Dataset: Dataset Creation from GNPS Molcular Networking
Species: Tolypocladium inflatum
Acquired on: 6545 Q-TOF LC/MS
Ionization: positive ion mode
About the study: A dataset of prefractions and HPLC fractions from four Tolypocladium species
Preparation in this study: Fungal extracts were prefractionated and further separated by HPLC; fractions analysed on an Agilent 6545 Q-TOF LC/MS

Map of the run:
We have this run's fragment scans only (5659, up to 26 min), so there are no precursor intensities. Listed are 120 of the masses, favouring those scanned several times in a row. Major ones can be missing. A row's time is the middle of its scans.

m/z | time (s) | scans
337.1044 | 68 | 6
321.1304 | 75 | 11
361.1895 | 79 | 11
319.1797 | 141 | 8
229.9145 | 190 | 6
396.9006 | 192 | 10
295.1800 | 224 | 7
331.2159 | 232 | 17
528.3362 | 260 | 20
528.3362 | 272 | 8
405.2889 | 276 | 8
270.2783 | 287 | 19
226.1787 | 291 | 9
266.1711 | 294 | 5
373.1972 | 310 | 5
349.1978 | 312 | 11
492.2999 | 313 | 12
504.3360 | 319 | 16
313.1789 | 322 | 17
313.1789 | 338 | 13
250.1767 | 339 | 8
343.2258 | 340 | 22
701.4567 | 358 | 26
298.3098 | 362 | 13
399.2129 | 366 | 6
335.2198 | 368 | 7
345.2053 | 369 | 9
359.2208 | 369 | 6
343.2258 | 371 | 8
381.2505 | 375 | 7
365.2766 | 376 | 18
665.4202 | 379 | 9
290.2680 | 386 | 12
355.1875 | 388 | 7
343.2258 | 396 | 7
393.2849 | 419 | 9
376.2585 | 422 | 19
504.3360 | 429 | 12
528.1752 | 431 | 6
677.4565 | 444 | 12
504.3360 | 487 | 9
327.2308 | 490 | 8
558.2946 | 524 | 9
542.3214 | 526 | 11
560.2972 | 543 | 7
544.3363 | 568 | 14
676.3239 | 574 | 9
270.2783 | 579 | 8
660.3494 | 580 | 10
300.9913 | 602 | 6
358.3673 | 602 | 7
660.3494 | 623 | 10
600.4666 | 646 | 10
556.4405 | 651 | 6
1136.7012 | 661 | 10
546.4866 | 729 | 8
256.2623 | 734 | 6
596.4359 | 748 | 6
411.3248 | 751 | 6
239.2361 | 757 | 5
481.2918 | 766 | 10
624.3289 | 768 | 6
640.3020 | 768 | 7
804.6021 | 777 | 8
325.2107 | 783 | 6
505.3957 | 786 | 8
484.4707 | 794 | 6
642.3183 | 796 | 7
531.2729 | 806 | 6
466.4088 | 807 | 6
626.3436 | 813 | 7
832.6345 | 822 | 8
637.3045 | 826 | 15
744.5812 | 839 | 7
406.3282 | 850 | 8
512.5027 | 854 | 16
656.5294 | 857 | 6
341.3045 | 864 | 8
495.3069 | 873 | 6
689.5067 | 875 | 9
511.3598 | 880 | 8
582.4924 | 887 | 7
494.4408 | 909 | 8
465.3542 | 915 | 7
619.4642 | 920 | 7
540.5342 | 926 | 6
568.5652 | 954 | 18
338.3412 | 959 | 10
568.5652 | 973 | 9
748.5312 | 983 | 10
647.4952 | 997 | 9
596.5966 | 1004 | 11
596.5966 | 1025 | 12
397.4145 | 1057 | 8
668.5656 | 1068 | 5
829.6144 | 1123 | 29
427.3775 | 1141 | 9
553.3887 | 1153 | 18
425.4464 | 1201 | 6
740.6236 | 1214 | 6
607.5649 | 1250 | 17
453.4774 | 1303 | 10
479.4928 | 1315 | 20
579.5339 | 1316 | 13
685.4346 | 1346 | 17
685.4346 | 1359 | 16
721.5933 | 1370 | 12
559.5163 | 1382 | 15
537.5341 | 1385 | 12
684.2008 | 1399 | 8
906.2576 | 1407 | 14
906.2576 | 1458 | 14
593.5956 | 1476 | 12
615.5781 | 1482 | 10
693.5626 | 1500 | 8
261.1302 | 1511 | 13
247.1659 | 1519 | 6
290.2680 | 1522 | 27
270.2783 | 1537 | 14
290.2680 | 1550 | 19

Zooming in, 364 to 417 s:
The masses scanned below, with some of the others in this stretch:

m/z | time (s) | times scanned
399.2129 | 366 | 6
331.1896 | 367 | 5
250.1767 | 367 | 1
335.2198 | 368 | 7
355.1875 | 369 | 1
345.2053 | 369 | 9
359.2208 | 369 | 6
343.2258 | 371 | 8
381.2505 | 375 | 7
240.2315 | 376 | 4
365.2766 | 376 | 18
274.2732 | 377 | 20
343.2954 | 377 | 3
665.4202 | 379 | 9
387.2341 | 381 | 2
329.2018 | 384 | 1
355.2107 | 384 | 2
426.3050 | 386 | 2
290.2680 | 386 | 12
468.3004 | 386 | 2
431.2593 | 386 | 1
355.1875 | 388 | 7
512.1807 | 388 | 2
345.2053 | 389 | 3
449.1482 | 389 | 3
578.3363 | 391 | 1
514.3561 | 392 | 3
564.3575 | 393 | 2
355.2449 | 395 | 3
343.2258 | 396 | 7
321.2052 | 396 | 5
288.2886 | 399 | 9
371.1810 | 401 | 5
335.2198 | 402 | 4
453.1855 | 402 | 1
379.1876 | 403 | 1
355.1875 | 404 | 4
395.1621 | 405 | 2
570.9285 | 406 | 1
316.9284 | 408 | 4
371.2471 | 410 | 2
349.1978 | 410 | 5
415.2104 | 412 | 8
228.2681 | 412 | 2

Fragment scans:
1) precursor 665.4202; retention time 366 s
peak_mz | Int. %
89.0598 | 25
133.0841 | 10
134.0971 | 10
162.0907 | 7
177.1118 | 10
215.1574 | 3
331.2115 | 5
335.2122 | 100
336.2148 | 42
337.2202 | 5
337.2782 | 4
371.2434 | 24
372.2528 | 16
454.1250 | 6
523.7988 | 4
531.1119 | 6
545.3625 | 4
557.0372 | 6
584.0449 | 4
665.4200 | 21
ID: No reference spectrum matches. Formula: undetermined. Small ions: 134.0971 C9H12N+, 89.0598 C4H9O2+.

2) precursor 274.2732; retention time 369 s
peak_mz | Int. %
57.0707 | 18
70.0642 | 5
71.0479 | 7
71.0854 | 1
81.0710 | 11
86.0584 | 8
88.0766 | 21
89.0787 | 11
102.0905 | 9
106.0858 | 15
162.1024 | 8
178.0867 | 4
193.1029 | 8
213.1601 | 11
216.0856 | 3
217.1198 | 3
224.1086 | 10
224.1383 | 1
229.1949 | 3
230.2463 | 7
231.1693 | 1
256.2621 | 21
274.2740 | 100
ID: [M+H]+ of C16H35NO2; a weak lead is Lauryldiethanolamine, CCCCCCCCCCCCN(CCO)CCO or something close to it.

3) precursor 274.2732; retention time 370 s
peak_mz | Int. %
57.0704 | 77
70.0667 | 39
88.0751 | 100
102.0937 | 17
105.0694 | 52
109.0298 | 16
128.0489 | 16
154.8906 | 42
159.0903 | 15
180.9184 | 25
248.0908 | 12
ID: The ion is C16H36NO2+.

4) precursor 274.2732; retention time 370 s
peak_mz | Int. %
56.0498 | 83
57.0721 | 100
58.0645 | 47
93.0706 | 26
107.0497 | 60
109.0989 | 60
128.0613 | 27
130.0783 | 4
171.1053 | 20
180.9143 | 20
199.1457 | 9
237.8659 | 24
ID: Ion formula probably C16H36NO2+.

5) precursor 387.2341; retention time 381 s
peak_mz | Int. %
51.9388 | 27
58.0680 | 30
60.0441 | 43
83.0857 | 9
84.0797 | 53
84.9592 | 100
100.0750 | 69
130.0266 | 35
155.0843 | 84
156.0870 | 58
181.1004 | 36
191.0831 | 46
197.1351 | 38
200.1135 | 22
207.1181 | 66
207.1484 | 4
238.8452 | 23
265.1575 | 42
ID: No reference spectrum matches. Formula: undetermined. Small ions: 83.0857 C6H11+, 60.0441 C2H6NO+.

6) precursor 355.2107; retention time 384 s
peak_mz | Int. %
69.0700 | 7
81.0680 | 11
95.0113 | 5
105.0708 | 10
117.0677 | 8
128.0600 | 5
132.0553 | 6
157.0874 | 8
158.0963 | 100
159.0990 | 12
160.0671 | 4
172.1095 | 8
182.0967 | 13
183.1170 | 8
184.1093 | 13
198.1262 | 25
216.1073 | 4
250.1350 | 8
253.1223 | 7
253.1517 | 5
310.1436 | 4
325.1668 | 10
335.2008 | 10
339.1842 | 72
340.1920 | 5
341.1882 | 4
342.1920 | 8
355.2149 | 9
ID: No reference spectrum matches. Formula: undetermined. Small ions: 158.0963 C11H12N+, 132.0553 C7H6N3+, 69.0700 C5H9+.

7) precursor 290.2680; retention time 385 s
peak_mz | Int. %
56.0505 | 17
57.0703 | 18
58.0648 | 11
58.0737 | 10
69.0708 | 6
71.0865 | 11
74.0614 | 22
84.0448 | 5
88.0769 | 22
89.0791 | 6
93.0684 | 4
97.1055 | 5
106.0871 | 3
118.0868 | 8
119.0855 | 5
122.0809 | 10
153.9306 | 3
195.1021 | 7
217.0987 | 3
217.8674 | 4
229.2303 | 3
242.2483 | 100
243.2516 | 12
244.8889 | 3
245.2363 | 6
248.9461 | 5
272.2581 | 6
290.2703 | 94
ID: The ion is C16H36NO3+. Confidence 0.99.
Candidates for C16H35NO3 [M+H]+, with the chance of each: N,N-bis(2-hydroxyethyl)dodecan-1-amine oxide, CCCCCCCCCCCC[N+]([O-])(CCO)CCO, p=0.34; none of these, p=0.66
Fragment ions: m/z 56.0505 C3H6N+; m/z 57.0703 C4H9+; m/z 58.0648 C3H8N+; m/z 69.0708 C5H9+; m/z 71.0865 C5H11+; m/z 84.0448 C4H6NO+; m/z 118.0868 C5H12NO2+ (C11H24O lost); m/z 119.0855 C9H11+; m/z 122.0809 C4H12NO3+ (C12H24 lost); m/z 242.2483 C15H32NO+ (CH4O2 lost); m/z 272.2581 C16H34NO2+ (H2O lost); m/z 290.2703 C16H36NO3+ (precursor)

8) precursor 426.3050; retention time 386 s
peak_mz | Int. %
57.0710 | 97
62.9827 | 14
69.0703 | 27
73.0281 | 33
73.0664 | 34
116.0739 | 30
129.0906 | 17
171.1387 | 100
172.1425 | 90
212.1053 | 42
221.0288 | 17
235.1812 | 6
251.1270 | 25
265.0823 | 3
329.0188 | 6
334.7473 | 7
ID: C20H44NO8+; most likely C20H40O8 as [M+NH4]+. No structure assigned.

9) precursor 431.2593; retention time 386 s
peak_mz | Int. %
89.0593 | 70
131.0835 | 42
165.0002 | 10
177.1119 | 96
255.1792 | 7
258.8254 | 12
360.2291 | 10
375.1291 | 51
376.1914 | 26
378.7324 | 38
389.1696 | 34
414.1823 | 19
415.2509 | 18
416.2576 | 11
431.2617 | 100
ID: Comes out with scan 8, and together they fit one molecule, C20H40O8, as [M+NH4]+ there and [M+Na]+ here. The ion is then C20H40NaO8+.
Fragment ions: m/z 89.0593 C4H9O2+; m/z 177.1119 C8H17O4+; m/z 431.2617 C20H40NaO8+ (precursor)

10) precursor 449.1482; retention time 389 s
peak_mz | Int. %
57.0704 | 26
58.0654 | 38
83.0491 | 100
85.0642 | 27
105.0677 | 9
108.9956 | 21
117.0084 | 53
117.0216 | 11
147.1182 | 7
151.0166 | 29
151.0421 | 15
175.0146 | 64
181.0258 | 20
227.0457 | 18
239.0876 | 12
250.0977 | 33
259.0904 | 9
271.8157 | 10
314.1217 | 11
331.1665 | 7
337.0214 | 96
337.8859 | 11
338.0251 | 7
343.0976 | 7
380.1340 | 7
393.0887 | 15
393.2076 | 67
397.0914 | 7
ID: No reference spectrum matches. Formula: undetermined. Small ions: 83.0491 C5H7O+, 58.0654 C3H8N+, 57.0704 C4H9+.

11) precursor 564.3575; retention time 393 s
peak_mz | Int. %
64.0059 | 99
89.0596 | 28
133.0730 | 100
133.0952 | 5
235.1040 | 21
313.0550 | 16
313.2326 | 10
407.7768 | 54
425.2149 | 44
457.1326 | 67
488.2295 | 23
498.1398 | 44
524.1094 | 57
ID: Ion formula probably C24H54NO13+. This scan alone may not settle the call. Some main peaks are unassigned, so the spectrum may be mixed.

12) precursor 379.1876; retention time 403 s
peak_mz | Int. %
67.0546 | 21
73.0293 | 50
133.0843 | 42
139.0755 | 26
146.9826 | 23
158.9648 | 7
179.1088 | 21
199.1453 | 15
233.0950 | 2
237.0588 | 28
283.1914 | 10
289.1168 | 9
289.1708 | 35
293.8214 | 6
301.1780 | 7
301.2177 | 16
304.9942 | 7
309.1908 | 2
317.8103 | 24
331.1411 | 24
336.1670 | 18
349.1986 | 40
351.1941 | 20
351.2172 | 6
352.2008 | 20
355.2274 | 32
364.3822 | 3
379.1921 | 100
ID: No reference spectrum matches. Formula: undetermined. Mass differences fit CO to 351.1941. Small ions: 67.0546 C5H7+.

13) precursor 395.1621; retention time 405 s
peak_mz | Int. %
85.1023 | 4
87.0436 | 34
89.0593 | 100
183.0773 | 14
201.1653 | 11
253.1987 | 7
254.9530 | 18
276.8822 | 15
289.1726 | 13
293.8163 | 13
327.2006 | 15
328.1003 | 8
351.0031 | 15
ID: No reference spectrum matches. Formula candidates: C19H27N2O5S+ 0.10. Small ions: 89.0593 C4H9O2+, 87.0436 C4H7O2+.

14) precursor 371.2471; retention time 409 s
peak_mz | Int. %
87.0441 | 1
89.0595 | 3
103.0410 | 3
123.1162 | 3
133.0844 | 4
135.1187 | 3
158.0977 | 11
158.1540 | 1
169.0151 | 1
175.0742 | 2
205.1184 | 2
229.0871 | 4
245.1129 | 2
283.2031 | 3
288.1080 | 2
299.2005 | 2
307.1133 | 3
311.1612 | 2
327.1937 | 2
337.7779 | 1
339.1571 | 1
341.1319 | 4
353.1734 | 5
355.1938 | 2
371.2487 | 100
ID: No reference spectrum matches. Formula: undetermined. Small ions: 158.1540 C9H20NO+, 89.0595 C4H9O2+, 87.0441 C4H7O2+.

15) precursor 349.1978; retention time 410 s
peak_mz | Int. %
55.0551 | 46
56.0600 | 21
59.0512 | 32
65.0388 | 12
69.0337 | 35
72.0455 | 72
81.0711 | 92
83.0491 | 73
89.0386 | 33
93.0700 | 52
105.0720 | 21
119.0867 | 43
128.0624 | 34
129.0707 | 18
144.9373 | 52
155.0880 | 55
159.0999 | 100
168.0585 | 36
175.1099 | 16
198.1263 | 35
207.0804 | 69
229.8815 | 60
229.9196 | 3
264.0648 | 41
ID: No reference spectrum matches. Formula: undetermined. Small ions: 129.0707 C10H9+, 93.0700 C7H9+, 89.0386 C7H5+, 83.0491 C5H7O+, 69.0337 C4H5O+, 65.0388 C5H5+.

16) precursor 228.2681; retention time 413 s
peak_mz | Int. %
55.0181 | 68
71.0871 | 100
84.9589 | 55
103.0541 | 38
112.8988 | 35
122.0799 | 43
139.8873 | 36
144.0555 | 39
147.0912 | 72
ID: Ion formula probably C15H34N+. Some main peaks are unassigned, so the spectrum may be mixed.

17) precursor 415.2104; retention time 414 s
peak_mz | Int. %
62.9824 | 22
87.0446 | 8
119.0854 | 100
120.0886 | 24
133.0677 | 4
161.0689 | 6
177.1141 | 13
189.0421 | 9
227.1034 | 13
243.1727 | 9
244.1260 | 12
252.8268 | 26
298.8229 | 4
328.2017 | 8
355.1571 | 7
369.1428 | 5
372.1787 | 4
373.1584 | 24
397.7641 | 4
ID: Ion formula probably C24H31O6+. Some main peaks are unassigned, so the spectrum may be mixed.

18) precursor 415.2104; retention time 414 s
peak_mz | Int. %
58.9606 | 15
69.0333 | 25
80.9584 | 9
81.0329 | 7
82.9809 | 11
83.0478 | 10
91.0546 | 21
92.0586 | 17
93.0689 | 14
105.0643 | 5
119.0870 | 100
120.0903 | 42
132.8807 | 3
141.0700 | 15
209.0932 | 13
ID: Ion formula probably C24H31O6+.

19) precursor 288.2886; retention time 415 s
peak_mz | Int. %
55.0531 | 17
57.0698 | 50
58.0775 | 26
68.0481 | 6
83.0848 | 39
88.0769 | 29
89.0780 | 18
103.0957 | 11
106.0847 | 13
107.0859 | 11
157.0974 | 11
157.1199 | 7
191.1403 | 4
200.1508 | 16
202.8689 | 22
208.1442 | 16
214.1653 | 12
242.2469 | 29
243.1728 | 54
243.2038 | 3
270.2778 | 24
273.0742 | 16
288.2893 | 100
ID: The ion is C17H38NO2+.

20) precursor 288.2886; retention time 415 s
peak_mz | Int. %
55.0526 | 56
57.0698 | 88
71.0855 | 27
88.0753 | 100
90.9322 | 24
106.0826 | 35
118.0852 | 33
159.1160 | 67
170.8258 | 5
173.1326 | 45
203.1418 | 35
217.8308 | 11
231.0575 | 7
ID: The ion is C17H38NO2+. Some main peaks are unassigned, so the spectrum may be mixed.

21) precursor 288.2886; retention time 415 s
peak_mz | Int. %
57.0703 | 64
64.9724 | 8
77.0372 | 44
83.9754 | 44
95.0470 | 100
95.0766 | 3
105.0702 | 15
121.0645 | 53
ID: Ion formula probably C17H38NO2+.

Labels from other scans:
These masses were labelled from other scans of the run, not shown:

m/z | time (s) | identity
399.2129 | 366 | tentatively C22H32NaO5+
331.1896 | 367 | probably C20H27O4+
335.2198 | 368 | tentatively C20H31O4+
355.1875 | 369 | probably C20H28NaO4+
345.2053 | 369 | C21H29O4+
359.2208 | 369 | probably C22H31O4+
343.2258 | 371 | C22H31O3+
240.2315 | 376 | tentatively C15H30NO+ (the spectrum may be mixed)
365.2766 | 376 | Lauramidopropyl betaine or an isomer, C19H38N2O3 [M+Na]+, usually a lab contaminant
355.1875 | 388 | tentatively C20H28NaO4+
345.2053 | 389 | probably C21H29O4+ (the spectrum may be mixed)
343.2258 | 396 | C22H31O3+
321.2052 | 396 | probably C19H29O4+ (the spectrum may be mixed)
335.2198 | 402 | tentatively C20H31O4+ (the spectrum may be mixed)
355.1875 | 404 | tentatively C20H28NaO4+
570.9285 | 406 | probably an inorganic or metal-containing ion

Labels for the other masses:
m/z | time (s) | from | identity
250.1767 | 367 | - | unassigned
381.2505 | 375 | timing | probably [M+K]+ of the molecule that gives 365.2766 (Lauramidopropyl betaine or an isomer), usually a lab contaminant
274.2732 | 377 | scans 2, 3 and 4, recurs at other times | tentatively Lauryldiethanolamine or an isomer, C16H35NO2 [M+H]+, usually a lab contaminant (perhaps background, or a peak's tail)
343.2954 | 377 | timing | probably [M+H]+ of the molecule that gives 365.2766 (Lauramidopropyl betaine or an isomer), usually a lab contaminant
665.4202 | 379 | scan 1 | unassigned
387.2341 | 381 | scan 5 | unassigned
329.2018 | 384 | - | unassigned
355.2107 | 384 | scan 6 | unassigned
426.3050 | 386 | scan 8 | probably C20H40O8 [M+NH4]+
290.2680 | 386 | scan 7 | C16H36NO3+
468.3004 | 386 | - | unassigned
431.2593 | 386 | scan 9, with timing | probably [M+Na]+ of the molecule that gives 426.3050 (C20H40O8)
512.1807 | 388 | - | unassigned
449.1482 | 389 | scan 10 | unassigned
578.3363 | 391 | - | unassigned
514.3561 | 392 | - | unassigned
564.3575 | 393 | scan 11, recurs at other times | tentatively C24H54NO13+ (the spectrum may be mixed) (perhaps background, or a peak's tail)
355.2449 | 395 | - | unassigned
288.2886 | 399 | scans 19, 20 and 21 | probably C17H38NO2+
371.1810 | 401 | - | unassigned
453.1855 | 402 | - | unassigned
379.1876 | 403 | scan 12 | unassigned
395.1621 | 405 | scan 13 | unassigned
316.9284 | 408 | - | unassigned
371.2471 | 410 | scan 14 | unassigned
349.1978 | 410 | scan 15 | unassigned
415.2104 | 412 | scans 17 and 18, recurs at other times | tentatively C24H31O6+ (the spectrum may be mixed) (perhaps background, or a peak's tail)
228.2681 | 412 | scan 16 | tentatively C15H34N+ (the spectrum may be mixed)

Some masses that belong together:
- At 376 s, 3 masses probably come from one molecule, Lauramidopropyl betaine or an isomer (C19H38N2O3), usually a lab contaminant: 365.2766 [M+Na]+, 343.2954 [M+H]+ and 381.2505 [M+K]+.
- At 386 s, 2 masses probably come from one molecule, C20H40O8: 426.3050 [M+NH4]+ and 431.2593 [M+Na]+.